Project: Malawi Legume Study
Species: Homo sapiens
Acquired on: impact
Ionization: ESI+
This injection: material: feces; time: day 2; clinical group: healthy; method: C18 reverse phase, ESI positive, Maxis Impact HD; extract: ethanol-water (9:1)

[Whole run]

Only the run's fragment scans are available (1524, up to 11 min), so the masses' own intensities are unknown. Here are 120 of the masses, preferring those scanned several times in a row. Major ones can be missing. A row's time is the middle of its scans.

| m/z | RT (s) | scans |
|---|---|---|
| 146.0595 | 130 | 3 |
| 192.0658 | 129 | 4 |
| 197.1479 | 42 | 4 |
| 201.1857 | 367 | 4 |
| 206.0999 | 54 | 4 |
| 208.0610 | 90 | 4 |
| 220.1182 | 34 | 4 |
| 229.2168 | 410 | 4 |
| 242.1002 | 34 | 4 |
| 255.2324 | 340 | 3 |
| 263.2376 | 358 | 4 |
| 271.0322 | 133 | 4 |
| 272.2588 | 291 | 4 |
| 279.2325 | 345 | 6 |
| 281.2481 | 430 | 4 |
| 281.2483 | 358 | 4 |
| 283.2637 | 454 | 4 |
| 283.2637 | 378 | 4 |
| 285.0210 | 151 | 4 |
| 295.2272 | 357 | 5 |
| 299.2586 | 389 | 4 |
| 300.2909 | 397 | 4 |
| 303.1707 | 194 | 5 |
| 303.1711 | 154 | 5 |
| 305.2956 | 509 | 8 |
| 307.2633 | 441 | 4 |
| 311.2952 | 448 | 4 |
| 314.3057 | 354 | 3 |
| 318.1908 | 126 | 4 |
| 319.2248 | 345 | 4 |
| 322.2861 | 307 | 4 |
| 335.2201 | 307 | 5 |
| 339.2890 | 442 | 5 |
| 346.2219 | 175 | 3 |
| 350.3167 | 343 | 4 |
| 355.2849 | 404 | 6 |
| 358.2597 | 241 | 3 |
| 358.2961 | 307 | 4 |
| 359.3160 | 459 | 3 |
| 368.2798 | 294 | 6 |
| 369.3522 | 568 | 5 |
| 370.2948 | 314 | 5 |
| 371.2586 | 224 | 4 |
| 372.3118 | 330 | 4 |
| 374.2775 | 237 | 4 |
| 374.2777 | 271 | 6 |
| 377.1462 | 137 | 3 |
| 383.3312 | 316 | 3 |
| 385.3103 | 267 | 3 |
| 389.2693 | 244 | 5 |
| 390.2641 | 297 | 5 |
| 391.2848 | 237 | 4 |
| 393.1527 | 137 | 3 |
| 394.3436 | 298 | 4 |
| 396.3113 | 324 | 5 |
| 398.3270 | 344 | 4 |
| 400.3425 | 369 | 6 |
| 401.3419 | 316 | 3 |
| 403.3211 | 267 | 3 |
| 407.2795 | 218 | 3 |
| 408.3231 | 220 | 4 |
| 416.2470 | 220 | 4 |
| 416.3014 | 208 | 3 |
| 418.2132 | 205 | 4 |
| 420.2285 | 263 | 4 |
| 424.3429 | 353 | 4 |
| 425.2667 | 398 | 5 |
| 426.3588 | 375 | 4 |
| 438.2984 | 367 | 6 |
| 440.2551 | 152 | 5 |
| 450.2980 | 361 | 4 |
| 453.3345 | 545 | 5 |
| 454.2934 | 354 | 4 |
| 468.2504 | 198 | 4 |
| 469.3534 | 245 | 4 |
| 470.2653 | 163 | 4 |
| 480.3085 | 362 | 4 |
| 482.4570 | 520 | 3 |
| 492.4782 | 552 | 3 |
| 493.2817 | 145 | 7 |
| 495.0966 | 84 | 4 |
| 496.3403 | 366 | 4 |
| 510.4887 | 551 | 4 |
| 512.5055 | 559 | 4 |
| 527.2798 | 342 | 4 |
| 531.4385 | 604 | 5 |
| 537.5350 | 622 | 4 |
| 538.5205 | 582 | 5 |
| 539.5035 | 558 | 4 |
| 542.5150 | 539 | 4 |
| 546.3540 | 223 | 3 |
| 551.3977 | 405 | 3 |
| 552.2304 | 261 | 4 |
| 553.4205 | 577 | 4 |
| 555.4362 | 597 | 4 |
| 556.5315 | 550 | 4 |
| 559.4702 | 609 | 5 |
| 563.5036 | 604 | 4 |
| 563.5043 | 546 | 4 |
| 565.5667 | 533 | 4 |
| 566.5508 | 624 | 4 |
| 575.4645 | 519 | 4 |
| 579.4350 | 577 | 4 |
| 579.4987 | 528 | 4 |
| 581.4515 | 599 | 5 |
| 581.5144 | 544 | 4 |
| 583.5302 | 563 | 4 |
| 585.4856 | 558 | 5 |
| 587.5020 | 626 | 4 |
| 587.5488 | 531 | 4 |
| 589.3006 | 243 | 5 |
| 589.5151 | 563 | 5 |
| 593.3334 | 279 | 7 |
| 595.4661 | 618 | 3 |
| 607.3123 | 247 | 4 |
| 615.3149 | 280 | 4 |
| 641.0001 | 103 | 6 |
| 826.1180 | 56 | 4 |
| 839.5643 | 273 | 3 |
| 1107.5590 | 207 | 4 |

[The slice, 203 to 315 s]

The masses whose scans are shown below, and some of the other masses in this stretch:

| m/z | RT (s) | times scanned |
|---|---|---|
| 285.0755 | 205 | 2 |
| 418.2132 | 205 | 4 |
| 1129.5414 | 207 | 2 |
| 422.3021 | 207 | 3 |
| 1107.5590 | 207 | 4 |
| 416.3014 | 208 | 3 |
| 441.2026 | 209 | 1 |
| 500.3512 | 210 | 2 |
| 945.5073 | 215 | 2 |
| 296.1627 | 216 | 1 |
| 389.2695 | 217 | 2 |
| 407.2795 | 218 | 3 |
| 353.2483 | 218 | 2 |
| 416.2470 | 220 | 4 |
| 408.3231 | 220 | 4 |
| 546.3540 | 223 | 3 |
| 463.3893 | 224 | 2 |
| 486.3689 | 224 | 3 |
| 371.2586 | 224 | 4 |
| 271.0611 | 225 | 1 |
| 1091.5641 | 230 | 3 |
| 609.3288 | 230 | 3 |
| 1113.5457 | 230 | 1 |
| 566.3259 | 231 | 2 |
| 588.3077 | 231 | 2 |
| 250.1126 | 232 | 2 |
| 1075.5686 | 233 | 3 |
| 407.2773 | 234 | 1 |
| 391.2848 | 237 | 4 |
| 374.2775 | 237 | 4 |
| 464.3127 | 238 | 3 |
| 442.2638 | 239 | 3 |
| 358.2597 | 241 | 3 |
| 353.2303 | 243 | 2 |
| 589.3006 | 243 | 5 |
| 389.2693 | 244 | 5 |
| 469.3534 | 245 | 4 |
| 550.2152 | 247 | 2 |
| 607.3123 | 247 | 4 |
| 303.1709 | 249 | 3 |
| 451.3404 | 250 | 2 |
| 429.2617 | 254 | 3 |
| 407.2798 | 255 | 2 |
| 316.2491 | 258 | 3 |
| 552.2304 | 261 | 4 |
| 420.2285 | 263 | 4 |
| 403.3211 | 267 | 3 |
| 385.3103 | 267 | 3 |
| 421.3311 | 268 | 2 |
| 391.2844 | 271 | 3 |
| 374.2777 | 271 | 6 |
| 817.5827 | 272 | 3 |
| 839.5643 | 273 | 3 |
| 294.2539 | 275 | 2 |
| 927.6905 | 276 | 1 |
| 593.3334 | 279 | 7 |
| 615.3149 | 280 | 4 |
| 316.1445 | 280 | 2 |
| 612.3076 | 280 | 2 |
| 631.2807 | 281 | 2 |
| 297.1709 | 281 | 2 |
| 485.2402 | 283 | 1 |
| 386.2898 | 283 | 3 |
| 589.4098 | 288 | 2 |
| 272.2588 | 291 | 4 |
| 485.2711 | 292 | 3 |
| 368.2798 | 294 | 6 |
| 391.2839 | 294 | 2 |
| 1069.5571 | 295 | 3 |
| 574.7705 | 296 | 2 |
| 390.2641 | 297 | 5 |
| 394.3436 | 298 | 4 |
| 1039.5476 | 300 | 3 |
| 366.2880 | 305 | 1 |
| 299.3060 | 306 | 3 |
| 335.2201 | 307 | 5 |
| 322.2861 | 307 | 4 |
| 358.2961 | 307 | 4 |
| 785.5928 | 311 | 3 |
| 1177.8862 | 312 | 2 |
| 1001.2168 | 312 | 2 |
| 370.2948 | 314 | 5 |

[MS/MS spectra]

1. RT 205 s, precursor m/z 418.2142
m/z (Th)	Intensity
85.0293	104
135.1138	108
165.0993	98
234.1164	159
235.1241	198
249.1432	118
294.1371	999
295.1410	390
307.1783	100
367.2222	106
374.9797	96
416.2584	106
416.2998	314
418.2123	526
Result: Best ion formula, uncertain: C25H28N3O3+. A better scan would help confirm this.

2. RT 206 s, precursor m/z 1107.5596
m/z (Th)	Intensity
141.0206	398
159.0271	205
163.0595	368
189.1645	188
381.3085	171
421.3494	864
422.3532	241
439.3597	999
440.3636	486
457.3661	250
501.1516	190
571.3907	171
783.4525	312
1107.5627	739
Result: [M+H]+ of C53H86O24; a weak lead is Soyasaponin A2, CC1(C)CC2C3=CCC4C5(C)CCC(OC6OC(C(=O)O)C(O)C(O)C6OC6OC(CO)C(O)C(O)C6O)C(C)(CO)C5CCC4(C)C3(C)CCC2(C)C(OC2OCC(O)C(OC3OC(CO)C(O)C(O)C3O)C2O)C1O or something close to it.

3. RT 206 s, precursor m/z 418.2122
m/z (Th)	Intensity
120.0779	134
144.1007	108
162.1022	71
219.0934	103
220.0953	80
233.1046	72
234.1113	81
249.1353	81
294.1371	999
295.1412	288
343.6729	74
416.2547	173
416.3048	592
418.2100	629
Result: Best ion formula, uncertain: C25H28N3O3+. A better scan would help confirm this.

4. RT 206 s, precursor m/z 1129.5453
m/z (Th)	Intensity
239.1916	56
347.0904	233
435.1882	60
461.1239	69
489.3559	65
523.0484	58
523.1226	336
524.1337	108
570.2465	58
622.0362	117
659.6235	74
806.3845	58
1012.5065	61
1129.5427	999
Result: Appears at about the same time as scan 2, and together they fit one molecule, C53H86O24, as [M+H]+ there and [M+Na]+ here. So this ion is probably C53H86NaO24+.

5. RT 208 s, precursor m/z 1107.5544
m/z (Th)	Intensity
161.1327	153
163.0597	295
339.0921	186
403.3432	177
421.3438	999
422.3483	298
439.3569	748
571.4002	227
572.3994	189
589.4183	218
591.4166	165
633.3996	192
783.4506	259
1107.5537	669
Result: The ion is C53H87O24+. A better scan would help confirm this.

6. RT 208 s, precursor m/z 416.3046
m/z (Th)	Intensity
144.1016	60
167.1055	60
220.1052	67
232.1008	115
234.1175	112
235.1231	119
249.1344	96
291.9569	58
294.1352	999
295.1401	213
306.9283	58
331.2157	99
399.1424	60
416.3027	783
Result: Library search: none. No confident formula. By mass alone: 144.1016 C7H14NO2+.

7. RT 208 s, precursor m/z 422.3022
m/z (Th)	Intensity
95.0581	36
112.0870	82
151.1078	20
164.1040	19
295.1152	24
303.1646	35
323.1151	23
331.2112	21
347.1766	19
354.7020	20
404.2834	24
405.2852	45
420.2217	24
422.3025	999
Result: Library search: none. No confident formula. By mass alone: 151.1078 C5H15N2O3+, 112.0870 C5H10N3+.

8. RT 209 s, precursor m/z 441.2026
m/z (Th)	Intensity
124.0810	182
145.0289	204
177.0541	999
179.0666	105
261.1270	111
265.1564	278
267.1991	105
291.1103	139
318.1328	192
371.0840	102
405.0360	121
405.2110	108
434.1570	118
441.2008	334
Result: [M+H]+ of C24H28N2O6; a weak lead is Diferuloyl putrescine, COc1cc(C=CC(=O)NCCCCNC(=O)C=Cc2ccc(O)c(OC)c2)ccc1O or something close to it.
Candidates for C24H28N2O6 [M+H]+, with the chance of each:
- Diferuloyl putrescine, COc1cc(C=CC(=O)NCCCCNC(=O)C=Cc2ccc(O)c(OC)c2)ccc1O, p=0.34
- something else, p=0.66
Fragment ions:
- 145.0289 = C9H5O2+
- 177.0541 = C10H9O3+
- 179.0666 = C5H11N2O5+
- 261.1270 = C19H17O+
- 291.1103 = C15H17NO5+•
- 318.1328 = C17H20NO5+
- 441.2008 = precursor

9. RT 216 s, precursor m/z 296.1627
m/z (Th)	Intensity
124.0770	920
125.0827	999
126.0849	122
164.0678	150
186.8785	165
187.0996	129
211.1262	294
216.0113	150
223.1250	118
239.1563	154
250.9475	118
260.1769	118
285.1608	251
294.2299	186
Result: Best ion formula, uncertain: C17H23NNaO2+. A better scan would help confirm this.

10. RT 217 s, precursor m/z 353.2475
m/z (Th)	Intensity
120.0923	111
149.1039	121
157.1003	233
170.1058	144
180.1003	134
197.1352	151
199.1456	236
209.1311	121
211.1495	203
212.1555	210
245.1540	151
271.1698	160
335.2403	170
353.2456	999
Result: Best ion formula, uncertain: C24H33O2+.

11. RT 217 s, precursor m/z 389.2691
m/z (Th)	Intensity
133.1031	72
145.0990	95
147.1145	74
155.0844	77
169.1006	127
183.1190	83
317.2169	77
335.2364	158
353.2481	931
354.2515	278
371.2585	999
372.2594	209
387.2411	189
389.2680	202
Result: The ion is C24H37O4+. Likely class: Steroids and steroid derivatives. A better scan would help confirm this.
Candidates, with the chance of each:
- 3,12-Diketocholanic acid, CC(CCC(=O)O)C1CCC2C3CCC4CC(=O)CCC4(C)C3CC(=O)C12C as [M+H]+, p=0.24
- 7alpha-hydroxy-3-oxochol-4-en-24-oate, CC(CCC(=O)O)C1CCC2C3C(O)CC4=CC(=O)CCC4(C)C3CCC12C as [M+H]+, p=0.03
- 3beta,7alpha,12alpha-Trihydroxychol-5-en-24-oic Acid, CC(CCC(=O)O)C1CCC2C3C(O)C=C4CC(O)CCC4(C)C3CC(O)C12C as [M+H-H2O]+, p=0.03
- something else, p=0.70
Fragment ions:
- 169.1006 = C13H13+
- 335.2364 = C24H31O+
- 353.2481 = C24H33O2+
- 371.2585 = C24H35O3+
- 389.2680 = precursor

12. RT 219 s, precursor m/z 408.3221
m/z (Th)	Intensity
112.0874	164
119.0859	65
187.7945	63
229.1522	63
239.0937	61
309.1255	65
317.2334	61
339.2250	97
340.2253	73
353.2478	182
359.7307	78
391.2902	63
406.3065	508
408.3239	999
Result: Best ion formula, uncertain: C23H42N3O3+.

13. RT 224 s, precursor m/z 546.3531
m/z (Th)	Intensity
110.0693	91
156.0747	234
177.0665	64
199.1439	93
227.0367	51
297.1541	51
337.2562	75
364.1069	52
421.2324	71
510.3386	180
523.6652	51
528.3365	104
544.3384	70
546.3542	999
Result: The ion is C30H48N3O6+. A better scan would help confirm this.

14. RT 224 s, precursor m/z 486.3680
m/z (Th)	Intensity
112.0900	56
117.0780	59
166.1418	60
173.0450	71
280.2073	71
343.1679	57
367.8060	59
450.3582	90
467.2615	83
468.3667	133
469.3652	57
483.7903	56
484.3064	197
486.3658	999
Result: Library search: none. No confident formula.

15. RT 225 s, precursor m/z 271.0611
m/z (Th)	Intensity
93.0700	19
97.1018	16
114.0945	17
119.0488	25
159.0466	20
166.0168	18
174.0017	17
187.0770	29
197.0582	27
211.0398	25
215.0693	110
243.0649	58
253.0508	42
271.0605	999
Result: The ion is C15H11O5+.

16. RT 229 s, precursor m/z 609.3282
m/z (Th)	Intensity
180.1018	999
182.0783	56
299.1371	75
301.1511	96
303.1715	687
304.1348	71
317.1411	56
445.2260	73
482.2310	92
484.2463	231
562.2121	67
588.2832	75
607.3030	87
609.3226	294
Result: Best ion formula, uncertain: C33H45N4O7+. A better scan would help confirm this.
Fragment ions:
- 180.1018 = C10H14NO2+
- 301.1511 = C12H21N4O5+
- 445.2260 = C31H29N2O+
- 482.2310 = C31H32NO4+
- 484.2463 = C31H34NO4+
- 609.3226 = precursor

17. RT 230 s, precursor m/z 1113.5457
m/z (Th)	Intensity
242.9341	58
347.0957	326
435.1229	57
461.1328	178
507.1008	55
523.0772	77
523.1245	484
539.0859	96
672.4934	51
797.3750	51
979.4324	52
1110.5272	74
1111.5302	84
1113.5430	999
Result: Best ion formula, uncertain: C53H86NaO23+.

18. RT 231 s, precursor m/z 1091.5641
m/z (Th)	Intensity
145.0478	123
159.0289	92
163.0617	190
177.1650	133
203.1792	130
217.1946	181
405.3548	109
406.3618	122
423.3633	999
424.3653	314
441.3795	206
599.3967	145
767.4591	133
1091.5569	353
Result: Likely formula C53H86O23 ([M+H]+, ion C53H87O23+). A better scan would help confirm this.
Fragment ions:
- 159.0289 = C6H7O5+
- 203.1792 = C15H23+
- 217.1946 = C16H25+
- 423.3633 = C30H47O+
- 767.4591 = C41H67O13+
- 1091.5569 = precursor

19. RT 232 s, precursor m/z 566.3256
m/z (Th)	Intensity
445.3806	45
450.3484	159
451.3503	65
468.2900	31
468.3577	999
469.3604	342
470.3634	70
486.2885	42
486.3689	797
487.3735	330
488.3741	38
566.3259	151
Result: Likely formula C29H47N3O6S ([M+H]+, ion C29H48N3O6S+). Likely class: Steroids and steroid derivatives.
Candidates for C29H47N3O6S [M+H]+, with the chance of each:
- CC(CCC(=O)NCCc1cnc[nH]1)C1CCC2C3C(O)CC4CC(OS(=O)(=O)O)CCC4(C)C3CCC12C (in silico), p=0.07
- CC(CCC(=O)NCCc1cnc[nH]1)C1CCC2C3CCC4CC(OS(=O)(=O)O)CCC4(C)C3CC(O)C12C (in silico), p=0.06
- CC(CCC(=O)NCCc1cnc[nH]1)C1CCC2C3C(OS(=O)(=O)O)CC4CC(O)CCC4(C)C3CCC12C (in silico), p=0.04
- something else, p=0.83
Fragment ions:
- 468.3577 = C29H46N3O2+
- 486.2885 = C25H44NO6S+
- 486.3689 = C29H48N3O3+
- 566.3259 = precursor

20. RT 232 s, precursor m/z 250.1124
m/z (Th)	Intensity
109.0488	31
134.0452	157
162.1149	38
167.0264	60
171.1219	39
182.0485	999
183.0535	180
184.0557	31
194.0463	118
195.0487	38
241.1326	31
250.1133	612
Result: Best ion formula, uncertain: C11H16N5S+. A better scan would help confirm this.
Candidates for C11H15N5S [M+H]+, with the chance of each:
- N-(3-methylbut-2-enyl)-2-methylsulfanyl-7H-purin-6-amine, CSc1nc(NCC=C(C)C)c2[nH]cnc2n1, p=0.26
- something else, p=0.74
Fragment ions:
- 134.0452 = C5H4N5+
- 182.0485 = C6H8N5S+
- 250.1133 = precursor

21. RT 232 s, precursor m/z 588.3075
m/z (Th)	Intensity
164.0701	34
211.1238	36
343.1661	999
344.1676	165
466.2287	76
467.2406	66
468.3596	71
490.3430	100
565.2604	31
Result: Elutes with scan 19, and the two masses fit one molecule, C29H47N3O6S, as [M+H]+ there and [M+Na]+ here. So this ion is probably C29H47N3NaO6S+.
Fragment ions:
- 467.2406 = C26H36NaO6+

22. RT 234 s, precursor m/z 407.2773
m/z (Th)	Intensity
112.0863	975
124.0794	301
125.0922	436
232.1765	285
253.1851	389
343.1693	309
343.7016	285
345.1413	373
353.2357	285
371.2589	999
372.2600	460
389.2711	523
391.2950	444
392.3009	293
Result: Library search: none. No confident formula. By mass alone: 112.0863 C5H10N3+.

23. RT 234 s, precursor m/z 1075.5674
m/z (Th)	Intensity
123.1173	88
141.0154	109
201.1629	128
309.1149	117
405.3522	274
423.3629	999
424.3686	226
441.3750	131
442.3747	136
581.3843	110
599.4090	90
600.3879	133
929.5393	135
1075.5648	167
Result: [M+H]+ of C53H86O22; probably CC1OC(OC2CC(C)(C)CC3C4=CCC5C6(C)CCC(OC7OC(C(=O)O)C(O)C(O)C7OC7OC(CO)C(O)C(O)C7OC7OCC(O)C(O)C7O)C(C)(CO)C6CCC5(C)C4(C)CCC23C)C(O)C(O)C1O or a near isomer.
Candidates for C53H86O22 [M+H]+, with the chance of each:
- CC1OC(OC2CC(C)(C)CC3C4=CCC5C6(C)CCC(OC7OC(C(=O)O)C(O)C(O)C7OC7OC(CO)C(O)C(O)C7OC7OCC(O)C(O)C7O)C(C)(CO)C6CCC5(C)C4(C)CCC23C)C(O)C(O)C1O, p=0.14
- CC1OC(OC2C(OC3C(OC4CCC5(C)C(CCC6(C)C5CC=C5C7CC(C)(C)CC(O)C7(C)CCC56C)C4(C)CO)OC(C(=O)O)C(O)C3O)OC(CO)C(O)C2OC2OCC(O)C(O)C2O)C(O)C(O)C1O, p=0.06
- CC1OC(OC2C(OC3C(OC4CCC5(C)C(CCC6(C)C5CC=C5C7CC(C)(C)C(O)C(O)C7(C)CCC56C)C4(C)C)OC(C(=O)O)C(O)C3O)OC(CO)C(O)C2O)C(O)C(O)C1OC1OCC(O)C(O)C1O, p=0.05
- CC1OC(OC2C(OC3C(OC4CCC5(C)C(CCC6(C)C5CC=C5C7CC(C)(C)CC(O)C7(C)CCC56C)C4(C)CO)OCC(O)C3O)OC(CO)C(O)C2O)C(O)C(O)C1OC1OC(C(=O)O)C(O)C(O)C1O (in silico), p=0.03
- CC1OC(OC2C(OC3C(OC4CCC5(C)C(CCC6(C)C5CC=C5C7CC(C)(C)CC(O)C7(C)CCC56C)C4(C)CO)OCC(O)C3OC3OC(C(=O)O)C(O)C(O)C3O)OC(CO)C(O)C2O)C(O)C(O)C1O (in silico), p=0.03
- something else, p=0.69
Fragment ions:
- 123.1173 = C9H15+
- 201.1629 = C15H21+
- 405.3522 = C30H45+
- 423.3629 = C30H47O+
- 600.3879 = C32H56O10+•
- 1075.5648 = precursor

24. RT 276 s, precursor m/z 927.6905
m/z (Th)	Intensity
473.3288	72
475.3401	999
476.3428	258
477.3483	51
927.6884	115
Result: The ion is C54H96NaO10+.

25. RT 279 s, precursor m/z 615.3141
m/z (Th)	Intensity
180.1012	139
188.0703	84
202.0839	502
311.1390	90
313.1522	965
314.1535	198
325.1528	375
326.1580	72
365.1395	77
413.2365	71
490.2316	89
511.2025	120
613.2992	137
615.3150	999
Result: Likely formula C33H44N4O6 ([M+Na]+, ion C33H44N4NaO6+). Likely class: Tetrapyrroles and derivatives.
Candidates for C33H44N4O6 [M+Na]+, with the chance of each:
- CCC1=C(C)C(Cc2[nH]c(Cc3[nH]c(CC4NC(=O)C(CC)=C4C)c(C)c3CCC(=O)O)c(CCC(=O)O)c2C)NC1=O, p=0.27
- Urobilinogen, CCC1=C(C)C(Cc2[nH]c(Cc3[nH]c(CC4NC(=O)C(C)=C4CC)c(C)c3CCC(=O)O)c(CCC(=O)O)c2C)NC1=O, p=0.26
- something else, p=0.47
Fragment ions:
- 180.1012 = C10H14NO2+
- 188.0703 = C11H10NO2+
- 202.0839 = C10H13NNaO2+
- 311.1390 = C18H19N2O3+
- 313.1522 = C16H22N2NaO3+
- 325.1528 = C17H22N2NaO3+
- 365.1395 = C22H21O5+
- 413.2365 = C17H34N4NaO6+
- 615.3150 = precursor

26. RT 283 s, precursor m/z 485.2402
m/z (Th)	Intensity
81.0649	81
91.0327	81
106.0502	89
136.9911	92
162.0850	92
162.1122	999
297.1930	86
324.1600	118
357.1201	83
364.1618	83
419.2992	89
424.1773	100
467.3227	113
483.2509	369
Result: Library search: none. No confident formula. By mass alone: 162.1122 C7H16NO3+, 106.0502 C3H8NO3+.

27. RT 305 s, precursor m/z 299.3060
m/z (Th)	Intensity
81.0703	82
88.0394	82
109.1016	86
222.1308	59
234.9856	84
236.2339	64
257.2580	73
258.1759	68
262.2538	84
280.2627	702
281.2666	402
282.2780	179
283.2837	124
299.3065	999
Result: Likely formula C18H38N2O ([M+H]+, ion C18H39N2O+). Much of the strong signal is not assigned to this ion.

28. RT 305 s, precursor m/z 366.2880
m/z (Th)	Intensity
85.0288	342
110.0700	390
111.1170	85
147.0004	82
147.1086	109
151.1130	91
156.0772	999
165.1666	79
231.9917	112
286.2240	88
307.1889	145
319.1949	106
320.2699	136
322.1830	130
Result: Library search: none. No confident formula. By mass alone: 111.1170 C8H15+, 85.0288 C4H5O2+.

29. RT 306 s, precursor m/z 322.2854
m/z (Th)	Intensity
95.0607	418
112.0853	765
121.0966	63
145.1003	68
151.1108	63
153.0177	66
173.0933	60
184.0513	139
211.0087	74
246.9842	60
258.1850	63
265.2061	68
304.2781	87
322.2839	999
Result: The ion is C19H36N3O+.

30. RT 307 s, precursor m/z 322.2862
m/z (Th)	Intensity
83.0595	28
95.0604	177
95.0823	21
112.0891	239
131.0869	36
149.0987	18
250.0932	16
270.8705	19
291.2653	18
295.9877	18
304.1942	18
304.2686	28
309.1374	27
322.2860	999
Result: Likely formula C19H35N3O ([M+H]+, ion C19H36N3O+). A better scan would help confirm this.
Fragment ions:
- 83.0595 = C4H7N2+
- 95.0604 = C5H7N2+
- 322.2860 = precursor

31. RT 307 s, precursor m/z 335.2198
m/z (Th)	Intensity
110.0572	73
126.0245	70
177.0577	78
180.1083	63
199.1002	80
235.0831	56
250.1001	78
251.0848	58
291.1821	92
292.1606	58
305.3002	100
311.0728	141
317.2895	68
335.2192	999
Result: Best ion formula, uncertain: C18H32NaO4+. A better scan would help confirm this.

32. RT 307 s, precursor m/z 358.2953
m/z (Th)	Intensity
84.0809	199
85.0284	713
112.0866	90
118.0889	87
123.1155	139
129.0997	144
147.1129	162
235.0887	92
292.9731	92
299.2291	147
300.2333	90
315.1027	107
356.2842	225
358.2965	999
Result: Best ion formula, uncertain: C20H40NO4+.

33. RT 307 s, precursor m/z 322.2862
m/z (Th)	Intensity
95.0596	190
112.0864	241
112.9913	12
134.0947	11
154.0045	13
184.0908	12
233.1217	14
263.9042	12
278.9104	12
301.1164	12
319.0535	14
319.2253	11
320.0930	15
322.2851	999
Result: [M+H]+ of C19H35N3O; a weak lead is histamine-C14:0, CCCCCCCCCCCCCC(=O)NCCc1ncc[nH]1 or something close to it. A better scan would help confirm this.
Candidates for C19H35N3O [M+H]+, with the chance of each:
- histamine-C14:0, CCCCCCCCCCCCCC(=O)NCCc1ncc[nH]1, p=0.40
- something else, p=0.60
Fragment ions:
- 95.0596 = C5H7N2+
- 112.0864 = C5H10N3+
- 322.2851 = precursor

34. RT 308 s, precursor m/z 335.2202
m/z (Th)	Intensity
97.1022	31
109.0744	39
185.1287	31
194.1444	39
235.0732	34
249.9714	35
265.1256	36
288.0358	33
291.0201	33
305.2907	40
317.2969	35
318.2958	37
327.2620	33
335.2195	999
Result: Best ion formula, uncertain: C18H32NaO4+. A better scan would help confirm this.

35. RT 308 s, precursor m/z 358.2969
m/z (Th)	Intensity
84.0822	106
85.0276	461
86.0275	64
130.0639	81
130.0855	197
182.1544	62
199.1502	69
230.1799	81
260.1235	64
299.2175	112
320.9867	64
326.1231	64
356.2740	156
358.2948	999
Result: Best ion formula, uncertain: C20H40NO4+. A better scan would help confirm this.

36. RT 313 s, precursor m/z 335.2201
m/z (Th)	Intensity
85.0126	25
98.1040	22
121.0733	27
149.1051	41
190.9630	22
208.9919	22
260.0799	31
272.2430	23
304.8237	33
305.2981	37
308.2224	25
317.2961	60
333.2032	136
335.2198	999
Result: Best ion formula, uncertain: C18H32NaO4+. A better scan would help confirm this.

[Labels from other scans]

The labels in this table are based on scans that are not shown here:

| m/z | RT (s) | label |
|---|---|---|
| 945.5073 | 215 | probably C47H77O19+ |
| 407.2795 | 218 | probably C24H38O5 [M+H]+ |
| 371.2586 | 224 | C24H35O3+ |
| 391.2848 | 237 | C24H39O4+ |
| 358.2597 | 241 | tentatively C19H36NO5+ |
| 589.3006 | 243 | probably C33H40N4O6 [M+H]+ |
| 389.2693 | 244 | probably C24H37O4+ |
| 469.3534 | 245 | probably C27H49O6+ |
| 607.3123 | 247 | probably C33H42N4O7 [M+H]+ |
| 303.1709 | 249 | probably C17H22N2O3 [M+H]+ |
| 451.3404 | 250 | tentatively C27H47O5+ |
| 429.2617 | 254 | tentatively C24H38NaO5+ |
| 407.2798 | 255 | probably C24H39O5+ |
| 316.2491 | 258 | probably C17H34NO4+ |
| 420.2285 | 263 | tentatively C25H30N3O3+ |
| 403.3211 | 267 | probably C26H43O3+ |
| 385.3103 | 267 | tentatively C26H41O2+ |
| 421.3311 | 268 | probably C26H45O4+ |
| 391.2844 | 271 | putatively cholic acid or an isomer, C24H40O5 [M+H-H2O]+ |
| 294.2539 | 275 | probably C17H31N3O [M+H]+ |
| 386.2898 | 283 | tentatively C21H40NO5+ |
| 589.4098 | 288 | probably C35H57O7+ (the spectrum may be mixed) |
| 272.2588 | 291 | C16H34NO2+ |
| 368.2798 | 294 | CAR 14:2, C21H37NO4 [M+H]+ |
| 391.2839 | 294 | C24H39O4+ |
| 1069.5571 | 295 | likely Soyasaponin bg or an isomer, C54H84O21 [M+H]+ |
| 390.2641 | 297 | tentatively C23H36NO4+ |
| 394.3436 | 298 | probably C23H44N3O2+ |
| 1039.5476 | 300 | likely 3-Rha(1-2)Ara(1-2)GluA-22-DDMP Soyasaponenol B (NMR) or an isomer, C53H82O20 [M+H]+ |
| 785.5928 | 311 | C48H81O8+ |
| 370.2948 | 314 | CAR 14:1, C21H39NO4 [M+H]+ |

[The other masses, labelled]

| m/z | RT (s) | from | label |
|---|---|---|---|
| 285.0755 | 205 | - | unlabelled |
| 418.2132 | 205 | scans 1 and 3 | tentatively C25H28N3O3+ |
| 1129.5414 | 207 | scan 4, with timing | probably [M+Na]+ of the molecule that gives 1107.5590 (tentatively Soyasaponin A2 or an isomer) |
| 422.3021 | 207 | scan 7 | unlabelled |
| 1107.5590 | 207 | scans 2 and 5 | tentatively Soyasaponin A2 or an isomer, C53H86O24 [M+H]+ |
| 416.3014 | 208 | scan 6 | unlabelled |
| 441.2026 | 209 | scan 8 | tentatively Diferuloyl putrescine or an isomer, C24H28N2O6 [M+H]+ |
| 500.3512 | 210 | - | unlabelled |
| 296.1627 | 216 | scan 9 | tentatively C17H23NNaO2+ |
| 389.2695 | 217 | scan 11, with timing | probably [M+H-H2O]+ of the molecule that gives 407.2795 (C24H38O5) |
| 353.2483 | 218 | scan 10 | tentatively C24H33O2+ |
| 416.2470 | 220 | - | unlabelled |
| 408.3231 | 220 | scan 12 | tentatively C23H42N3O3+ |
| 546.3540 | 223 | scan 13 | probably C30H48N3O6+ |
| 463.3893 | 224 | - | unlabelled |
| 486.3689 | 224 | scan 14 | unlabelled |
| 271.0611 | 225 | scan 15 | probably C15H11O5+ |
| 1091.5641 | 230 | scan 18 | probably C53H86O23 [M+H]+ |
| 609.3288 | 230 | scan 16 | tentatively C33H45N4O7+ |
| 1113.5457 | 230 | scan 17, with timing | probably [M+Na]+ of the molecule that gives 1091.5641 (C53H86O23) |
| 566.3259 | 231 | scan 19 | probably C29H47N3O6S [M+H]+ |
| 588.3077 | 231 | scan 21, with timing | probably [M+Na]+ of the molecule that gives 566.3259 (C29H47N3O6S) |
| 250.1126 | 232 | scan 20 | tentatively C11H16N5S+ |
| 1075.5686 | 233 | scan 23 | likely CC1OC(OC2CC(C)(C)CC3C4=CCC5C6(C)CCC(OC7OC(C(=O)O)C(O)C(O)C7OC7OC(CO)C(O)C(O)C7OC7OCC(O)C(O)C7O)C(C)(CO)C6CCC5(C)C4(C)CCC23C)C(O)C(O)C1O or an isomer, C53H86O22 [M+H]+ |
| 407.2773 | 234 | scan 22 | unlabelled |
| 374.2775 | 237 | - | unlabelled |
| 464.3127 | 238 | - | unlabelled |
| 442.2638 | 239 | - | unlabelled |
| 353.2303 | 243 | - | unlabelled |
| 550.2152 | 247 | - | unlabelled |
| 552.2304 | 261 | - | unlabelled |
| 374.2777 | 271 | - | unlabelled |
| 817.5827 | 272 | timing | probably [2M+H]+ of the molecule that gives 391.2844 (putatively cholic acid or an isomer) |
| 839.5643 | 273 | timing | probably [2M+Na]+ of the molecule that gives 391.2844 (putatively cholic acid or an isomer) |
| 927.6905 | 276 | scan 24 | C54H96NaO10+ |
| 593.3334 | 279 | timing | probably [M+H]+ of the molecule that gives 615.3149 (C33H44N4O6) |
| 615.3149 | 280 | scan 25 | probably C33H44N4O6 [M+Na]+ |
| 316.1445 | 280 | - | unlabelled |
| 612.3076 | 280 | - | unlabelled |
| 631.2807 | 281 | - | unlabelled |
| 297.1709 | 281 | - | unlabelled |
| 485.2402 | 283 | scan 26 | unlabelled |
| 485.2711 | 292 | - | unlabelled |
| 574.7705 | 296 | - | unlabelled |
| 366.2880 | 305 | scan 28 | unlabelled |
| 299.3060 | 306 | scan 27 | probably C18H38N2O [M+H]+ (the spectrum may be mixed) |
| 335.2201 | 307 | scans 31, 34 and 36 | tentatively C18H32NaO4+ |
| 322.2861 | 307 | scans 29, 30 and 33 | tentatively histamine-C14:0 or an isomer, C19H35N3O [M+H]+ |
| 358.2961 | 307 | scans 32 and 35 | tentatively C20H40NO4+ |
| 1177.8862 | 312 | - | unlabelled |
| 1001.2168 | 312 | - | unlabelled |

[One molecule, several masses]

- At 207 s, 2 masses probably come from one molecule, tentatively Soyasaponin A2 or an isomer (C53H86O24): 1107.5590 [M+H]+ and 1129.5414 [M+Na]+.
- At 218 s, 2 masses probably come from one molecule, C24H38O5: 407.2795 [M+H]+ and 389.2695 [M+H-H2O]+.
- At 230 s, 2 masses probably come from one molecule, C53H86O23: 1091.5641 [M+H]+ and 1113.5457 [M+Na]+.
- At 231 s, 2 masses probably come from one molecule, C29H47N3O6S: 566.3259 [M+H]+ and 588.3077 [M+Na]+.
- At 271 s, 3 masses probably come from one molecule, putatively cholic acid or an isomer (C24H40O5): 391.2844 [M+H-H2O]+, 817.5827 [2M+H]+ and 839.5643 [2M+Na]+.
- At 280 s, 2 masses probably come from one molecule, C33H44N4O6: 615.3149 [M+Na]+ and 593.3334 [M+H]+.